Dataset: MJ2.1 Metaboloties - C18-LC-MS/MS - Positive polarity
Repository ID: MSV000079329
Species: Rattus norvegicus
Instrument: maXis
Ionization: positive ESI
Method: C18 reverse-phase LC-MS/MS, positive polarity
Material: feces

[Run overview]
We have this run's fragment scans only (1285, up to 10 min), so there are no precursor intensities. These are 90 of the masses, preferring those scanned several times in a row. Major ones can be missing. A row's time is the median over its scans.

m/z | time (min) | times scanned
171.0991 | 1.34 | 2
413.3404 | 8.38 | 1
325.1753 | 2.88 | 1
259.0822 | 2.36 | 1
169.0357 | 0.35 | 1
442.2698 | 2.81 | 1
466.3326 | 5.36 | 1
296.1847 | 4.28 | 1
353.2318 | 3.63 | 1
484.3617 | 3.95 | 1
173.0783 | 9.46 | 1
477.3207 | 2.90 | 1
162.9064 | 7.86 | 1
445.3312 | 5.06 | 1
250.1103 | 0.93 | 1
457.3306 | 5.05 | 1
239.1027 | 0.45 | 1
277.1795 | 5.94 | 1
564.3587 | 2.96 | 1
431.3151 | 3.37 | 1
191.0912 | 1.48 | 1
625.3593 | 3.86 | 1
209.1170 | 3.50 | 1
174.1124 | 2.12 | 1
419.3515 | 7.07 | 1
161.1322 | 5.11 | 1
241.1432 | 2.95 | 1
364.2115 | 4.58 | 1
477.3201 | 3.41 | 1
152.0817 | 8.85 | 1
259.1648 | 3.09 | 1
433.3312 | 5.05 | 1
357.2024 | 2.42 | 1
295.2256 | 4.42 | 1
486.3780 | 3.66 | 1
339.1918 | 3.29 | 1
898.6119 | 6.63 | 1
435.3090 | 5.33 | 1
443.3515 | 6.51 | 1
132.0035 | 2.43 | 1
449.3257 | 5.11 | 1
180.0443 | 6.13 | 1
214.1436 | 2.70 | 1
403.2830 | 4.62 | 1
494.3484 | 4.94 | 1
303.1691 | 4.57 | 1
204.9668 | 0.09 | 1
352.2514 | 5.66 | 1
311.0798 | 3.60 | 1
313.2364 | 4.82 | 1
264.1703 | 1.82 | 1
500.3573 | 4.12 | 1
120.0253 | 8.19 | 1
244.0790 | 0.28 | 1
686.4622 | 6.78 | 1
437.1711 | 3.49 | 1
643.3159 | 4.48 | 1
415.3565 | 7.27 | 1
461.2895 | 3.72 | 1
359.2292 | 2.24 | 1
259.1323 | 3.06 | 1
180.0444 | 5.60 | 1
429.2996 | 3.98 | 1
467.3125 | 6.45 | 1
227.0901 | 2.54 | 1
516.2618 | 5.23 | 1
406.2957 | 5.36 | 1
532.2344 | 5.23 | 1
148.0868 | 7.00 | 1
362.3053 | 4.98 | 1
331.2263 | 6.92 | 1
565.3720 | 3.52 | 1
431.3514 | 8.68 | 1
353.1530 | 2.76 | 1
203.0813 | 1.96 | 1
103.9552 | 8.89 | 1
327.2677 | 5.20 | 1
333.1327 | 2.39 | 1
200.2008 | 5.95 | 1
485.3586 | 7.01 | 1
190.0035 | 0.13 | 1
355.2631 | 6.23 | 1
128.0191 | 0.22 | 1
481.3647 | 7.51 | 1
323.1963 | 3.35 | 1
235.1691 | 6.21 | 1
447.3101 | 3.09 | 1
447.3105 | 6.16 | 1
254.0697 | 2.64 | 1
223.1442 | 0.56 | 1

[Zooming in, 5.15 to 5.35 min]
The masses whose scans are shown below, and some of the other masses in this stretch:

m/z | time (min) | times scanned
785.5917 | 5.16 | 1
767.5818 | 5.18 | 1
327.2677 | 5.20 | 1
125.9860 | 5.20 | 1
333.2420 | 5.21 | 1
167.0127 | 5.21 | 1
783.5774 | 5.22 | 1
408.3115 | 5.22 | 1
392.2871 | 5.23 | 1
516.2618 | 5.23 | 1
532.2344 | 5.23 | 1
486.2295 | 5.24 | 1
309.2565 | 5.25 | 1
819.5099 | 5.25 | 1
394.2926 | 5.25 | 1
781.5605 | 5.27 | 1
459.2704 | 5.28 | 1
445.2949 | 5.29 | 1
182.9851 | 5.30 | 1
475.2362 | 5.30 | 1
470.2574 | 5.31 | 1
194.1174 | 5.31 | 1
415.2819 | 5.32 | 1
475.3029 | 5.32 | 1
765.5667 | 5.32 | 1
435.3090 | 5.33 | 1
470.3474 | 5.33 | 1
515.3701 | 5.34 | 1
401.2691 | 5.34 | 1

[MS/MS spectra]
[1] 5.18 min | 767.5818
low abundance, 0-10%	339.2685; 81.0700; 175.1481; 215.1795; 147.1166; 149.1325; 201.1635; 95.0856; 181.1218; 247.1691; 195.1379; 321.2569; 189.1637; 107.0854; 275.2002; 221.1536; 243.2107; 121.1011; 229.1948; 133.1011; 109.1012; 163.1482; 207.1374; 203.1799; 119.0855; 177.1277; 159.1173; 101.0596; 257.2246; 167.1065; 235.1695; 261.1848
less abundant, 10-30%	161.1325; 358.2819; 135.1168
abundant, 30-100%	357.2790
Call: Ion formula probably C48H79O7+. (p = 0.75)

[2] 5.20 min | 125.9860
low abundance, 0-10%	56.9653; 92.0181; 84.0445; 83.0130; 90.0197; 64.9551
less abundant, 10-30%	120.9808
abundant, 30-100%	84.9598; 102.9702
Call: Reads as calcium adduct ion (CaC3H4NO2+). (p = 0.65)

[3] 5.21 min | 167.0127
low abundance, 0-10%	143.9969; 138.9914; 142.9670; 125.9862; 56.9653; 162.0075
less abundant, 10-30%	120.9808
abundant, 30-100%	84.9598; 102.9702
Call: Reads as inorganic or metal-containing ion. (p = 0.80)

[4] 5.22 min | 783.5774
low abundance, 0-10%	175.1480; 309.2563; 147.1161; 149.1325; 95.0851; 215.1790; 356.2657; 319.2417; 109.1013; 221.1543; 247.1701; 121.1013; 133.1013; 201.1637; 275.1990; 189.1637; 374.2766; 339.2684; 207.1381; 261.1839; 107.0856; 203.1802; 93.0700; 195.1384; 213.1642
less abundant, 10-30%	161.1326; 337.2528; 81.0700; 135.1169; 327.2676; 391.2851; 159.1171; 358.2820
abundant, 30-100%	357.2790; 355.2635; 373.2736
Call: Ion formula probably C48H79O8+. (p = 0.58).
Chance of each structure for C48H78O8 [M+H]+: 0.08 CC(CCC(=O)O)C1CCC2C3C(O)CC4CC(OC(=O)CCC(C)C5CCC6C7C(O)CC8CC(O)CCC8(C)C7CC(O)C56C)CCC4(C)C3CCC12C | 0.03 CC(CCC(=O)OC1CCC2(C)C(C1)CC(O)C1C2CC(O)C2(C)C(C(C)CCC(=O)O)CCC12)C1CCC2C3CCC4CC(O)CCC4(C)C3CC(O)C12C | 0.89 none of these

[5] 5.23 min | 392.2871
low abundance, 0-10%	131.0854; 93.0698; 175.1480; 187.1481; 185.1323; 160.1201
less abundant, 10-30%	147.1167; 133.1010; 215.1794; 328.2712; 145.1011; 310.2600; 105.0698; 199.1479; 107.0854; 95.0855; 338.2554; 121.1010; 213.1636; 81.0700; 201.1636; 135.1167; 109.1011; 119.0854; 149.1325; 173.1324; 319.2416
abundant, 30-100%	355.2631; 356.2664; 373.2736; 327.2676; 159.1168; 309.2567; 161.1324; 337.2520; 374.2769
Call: Losses from the precursor: H2O to 374.2769, 2 H2O to 356.2664, 3 H2O to 338.2554. Tentatively 12-Ketolithocholic acid, CC(CCC(=O)O)C1CCC2C3CCC4CC(O)CCC4(C)C3CC(=O)C12C (C24H38O4, [M+H]+). (p = 0.53) Likely class: Steroids and steroid derivatives. The selected precursor is its M+1 isotope peak.

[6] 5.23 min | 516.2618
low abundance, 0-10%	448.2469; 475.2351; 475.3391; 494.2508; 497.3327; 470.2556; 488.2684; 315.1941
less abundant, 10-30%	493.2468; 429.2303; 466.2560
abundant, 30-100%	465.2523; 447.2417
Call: Tentative formulas, best first: C25H42NO8S+, score 0.74.

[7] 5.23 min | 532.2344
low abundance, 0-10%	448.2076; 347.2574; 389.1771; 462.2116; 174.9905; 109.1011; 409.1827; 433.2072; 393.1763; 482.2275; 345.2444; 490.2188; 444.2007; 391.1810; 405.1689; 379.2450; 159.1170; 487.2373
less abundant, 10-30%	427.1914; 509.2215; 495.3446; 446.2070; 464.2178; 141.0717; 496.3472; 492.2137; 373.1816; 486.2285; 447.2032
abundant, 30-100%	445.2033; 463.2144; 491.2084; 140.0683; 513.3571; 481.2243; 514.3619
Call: Losses from the precursor: CH2O2 to 486.2285. Tentative formulas, best first: C26H39NNaO7S+, score 0.15.

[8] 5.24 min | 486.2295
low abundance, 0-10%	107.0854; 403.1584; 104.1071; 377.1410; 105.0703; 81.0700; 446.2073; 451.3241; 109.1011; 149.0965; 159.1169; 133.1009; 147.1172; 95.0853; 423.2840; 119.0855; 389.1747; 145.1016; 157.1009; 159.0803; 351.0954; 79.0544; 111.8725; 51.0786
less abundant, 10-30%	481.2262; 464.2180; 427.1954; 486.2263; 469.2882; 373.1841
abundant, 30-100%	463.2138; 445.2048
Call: Fragments with one fitting formula: 109.1011 C8H13+, 107.0854 C8H11+, 105.0703 C8H9+, 104.1071 C5H14NO+, 81.0700 C6H9+.

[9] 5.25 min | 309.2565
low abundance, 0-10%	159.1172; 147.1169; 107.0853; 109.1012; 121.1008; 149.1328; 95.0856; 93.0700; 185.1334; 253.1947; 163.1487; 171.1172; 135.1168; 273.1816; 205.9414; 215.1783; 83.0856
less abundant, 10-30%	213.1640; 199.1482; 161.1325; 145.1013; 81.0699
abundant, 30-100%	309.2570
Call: Losses from the precursor: C4H8 to 253.1947. Fragments with one fitting formula: 161.1325 C12H17+, 159.1172 C12H15+, 147.1169 C11H15+, 145.1013 C11H13+, 81.0699 C6H9+. Tentative formulas, best first: C23H33+, score 0.59.

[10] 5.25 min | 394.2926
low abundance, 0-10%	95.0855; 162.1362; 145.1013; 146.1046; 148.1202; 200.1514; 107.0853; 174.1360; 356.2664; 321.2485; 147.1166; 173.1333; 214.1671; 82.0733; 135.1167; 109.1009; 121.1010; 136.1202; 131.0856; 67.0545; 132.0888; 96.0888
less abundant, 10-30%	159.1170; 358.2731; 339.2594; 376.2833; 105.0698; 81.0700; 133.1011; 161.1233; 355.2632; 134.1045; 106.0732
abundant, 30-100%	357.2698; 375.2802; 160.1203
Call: Fragments with one fitting formula: 159.1170 C12H15+, 133.1011 C10H13+, 105.0698 C8H9+, 95.0855 C7H11+, 81.0700 C6H9+.

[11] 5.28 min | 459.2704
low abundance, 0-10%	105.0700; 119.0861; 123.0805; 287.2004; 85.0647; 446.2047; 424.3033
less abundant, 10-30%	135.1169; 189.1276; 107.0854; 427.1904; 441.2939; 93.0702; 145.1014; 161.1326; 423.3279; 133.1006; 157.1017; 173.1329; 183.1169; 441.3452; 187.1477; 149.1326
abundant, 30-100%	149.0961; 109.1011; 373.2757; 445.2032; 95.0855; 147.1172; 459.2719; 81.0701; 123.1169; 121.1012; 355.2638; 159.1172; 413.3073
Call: Fragments with one fitting formula: 149.0961 C10H13O+, 147.1172 C11H15+, 109.1011 C8H13+, 95.0855 C7H11+, 81.0701 C6H9+.

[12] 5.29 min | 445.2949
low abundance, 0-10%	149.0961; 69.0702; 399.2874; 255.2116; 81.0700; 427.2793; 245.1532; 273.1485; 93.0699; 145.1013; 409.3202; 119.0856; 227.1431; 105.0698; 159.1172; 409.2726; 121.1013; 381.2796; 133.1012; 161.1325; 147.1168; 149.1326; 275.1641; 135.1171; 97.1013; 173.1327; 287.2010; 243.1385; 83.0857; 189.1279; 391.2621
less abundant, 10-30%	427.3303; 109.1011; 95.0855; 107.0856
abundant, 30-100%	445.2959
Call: Losses from the precursor: 3 H2O to 391.2621, CH2O2 + H2O to 381.2796. Ion formula C27H41O5+; adduct and structure open. (p = 0.96)

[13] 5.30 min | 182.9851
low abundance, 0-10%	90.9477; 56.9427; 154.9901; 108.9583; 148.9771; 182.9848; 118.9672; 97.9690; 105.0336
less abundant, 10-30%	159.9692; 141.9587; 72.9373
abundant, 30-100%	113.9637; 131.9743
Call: Reads as inorganic or metal-containing ion. (p = 0.80)

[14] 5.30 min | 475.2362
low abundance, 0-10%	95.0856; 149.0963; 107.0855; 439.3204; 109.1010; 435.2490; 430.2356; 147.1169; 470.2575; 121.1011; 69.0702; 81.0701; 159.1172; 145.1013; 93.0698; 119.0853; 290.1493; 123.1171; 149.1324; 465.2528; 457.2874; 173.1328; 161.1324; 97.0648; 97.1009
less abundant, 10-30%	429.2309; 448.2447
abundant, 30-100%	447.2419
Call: Losses from the precursor: CO to 447.2419, CH2O2 to 429.2309. Fragments with one fitting formula: 95.0856 C7H11+. Tentative formulas, best first: C32H31N2O2+, score 0.21.

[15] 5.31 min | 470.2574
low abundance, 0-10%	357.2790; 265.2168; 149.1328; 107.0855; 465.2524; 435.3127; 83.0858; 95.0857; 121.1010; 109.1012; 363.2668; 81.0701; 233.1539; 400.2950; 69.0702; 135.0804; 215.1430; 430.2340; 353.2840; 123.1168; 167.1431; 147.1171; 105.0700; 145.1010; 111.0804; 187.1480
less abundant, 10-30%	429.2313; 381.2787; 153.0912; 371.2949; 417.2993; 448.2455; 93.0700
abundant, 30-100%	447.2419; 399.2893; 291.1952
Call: Fragments with one fitting formula: 149.1328 C11H17+, 107.0855 C8H11+, 95.0857 C7H11+, 93.0700 C7H9+, 83.0858 C6H11+.

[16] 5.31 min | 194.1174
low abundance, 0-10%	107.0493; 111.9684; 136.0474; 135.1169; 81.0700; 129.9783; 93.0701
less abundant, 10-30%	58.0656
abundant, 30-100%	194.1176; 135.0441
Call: Losses from the precursor: C3H9N to 135.0441. Tentatively (4-carboxyphenyl)methyl-trimethylazanium, C[N+](C)(C)Cc1ccc(C(=O)O)cc1 (C11H16NO2, [M]+). (p = 0.58).
Chance of each structure for C11H16NO2 [M]+: 0.58 (4-carboxyphenyl)methyl-trimethylazanium, C[N+](C)(C)Cc1ccc(C(=O)O)cc1 | 0.06 (3-carboxyphenyl)methyl-trimethylazanium, C[N+](C)(C)Cc1cccc(C(=O)O)c1 | 0.36 none of these

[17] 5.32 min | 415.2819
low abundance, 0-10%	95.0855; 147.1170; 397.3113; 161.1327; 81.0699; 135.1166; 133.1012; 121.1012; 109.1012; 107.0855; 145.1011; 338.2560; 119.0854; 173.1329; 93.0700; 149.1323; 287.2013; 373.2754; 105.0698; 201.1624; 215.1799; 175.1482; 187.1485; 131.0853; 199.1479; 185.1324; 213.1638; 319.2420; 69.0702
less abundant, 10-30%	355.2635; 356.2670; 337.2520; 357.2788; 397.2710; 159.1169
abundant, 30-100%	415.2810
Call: Losses from the precursor: H2O to 397.2710. Likely ChenoDeoxyCholic acid, CC(CCC(=O)O)C1CCC2C3C(O)CC4CC(O)CCC4(C)C3CCC12C or a close isomer (C24H40O4, [M+Na]+). (p = 0.71) Likely class: Steroids and steroid derivatives.

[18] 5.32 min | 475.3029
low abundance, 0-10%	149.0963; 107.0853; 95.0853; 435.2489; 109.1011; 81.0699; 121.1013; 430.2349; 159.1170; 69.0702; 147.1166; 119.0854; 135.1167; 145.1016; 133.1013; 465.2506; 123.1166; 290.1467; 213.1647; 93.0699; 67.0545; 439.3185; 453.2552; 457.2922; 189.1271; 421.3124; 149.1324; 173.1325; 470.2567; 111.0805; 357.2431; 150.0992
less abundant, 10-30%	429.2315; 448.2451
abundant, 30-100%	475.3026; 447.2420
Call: Ion formula C26H44NaO6+; adduct and structure open. Another ion of the same compound would help confirm this.

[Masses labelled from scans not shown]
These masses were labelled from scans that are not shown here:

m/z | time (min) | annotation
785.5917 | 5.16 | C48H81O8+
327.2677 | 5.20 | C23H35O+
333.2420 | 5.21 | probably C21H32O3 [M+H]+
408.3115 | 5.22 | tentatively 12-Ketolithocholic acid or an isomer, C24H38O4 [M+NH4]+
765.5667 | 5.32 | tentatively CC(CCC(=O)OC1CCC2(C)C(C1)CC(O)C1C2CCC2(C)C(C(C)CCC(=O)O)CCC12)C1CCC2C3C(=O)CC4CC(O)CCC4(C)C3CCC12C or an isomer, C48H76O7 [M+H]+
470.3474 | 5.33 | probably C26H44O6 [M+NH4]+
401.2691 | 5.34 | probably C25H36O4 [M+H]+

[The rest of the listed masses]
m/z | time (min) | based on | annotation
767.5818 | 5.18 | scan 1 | tentatively C48H79O7+
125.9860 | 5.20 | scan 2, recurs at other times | probably a calcium adduct ion (perhaps background, or a peak's tail)
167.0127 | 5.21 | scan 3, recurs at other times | probably an inorganic or metal-containing ion (perhaps background, or a peak's tail)
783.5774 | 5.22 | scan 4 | tentatively C48H79O8+
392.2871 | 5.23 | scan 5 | perhaps an isotope peak of C24H39O4+
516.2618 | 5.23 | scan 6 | unlabelled
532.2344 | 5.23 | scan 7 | unlabelled
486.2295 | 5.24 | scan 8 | unlabelled
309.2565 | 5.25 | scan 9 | unlabelled
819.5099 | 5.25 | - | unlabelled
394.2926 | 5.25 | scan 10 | unlabelled
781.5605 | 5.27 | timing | probably [2M+H]+ of the molecule that gives 408.3115 (tentatively 12-Ketolithocholic acid or an isomer)
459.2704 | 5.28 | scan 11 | unlabelled
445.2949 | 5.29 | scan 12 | C27H41O5+
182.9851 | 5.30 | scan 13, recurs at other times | probably an inorganic or metal-containing ion (perhaps background, or a peak's tail)
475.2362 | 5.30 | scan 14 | unlabelled
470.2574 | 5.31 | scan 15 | unlabelled
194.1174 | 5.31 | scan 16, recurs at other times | tentatively (4-carboxyphenyl)methyl-trimethylazanium, C11H16NO2 [M]+, usually a lab contaminant (perhaps background, or a peak's tail)
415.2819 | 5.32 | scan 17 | likely ChenoDeoxyCholic acid or an isomer, C24H40O4 [M+Na]+
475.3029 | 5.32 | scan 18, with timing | probably [M+Na]+ of the molecule that gives 470.3474 (C26H44O6)
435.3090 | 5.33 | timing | probably [M+H-H2O]+ of the molecule that gives 470.3474 (C26H44O6)
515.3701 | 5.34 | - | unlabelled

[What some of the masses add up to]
- At 5.22 min, 2 masses probably come from one molecule, tentatively 12-Ketolithocholic acid or an isomer (C24H38O4): 408.3115 [M+NH4]+ and 781.5605 [2M+H]+.
- At 5.33 min, 3 masses probably come from one molecule, C26H44O6: 470.3474 [M+NH4]+, 475.3029 [M+Na]+ and 435.3090 [M+H-H2O]+.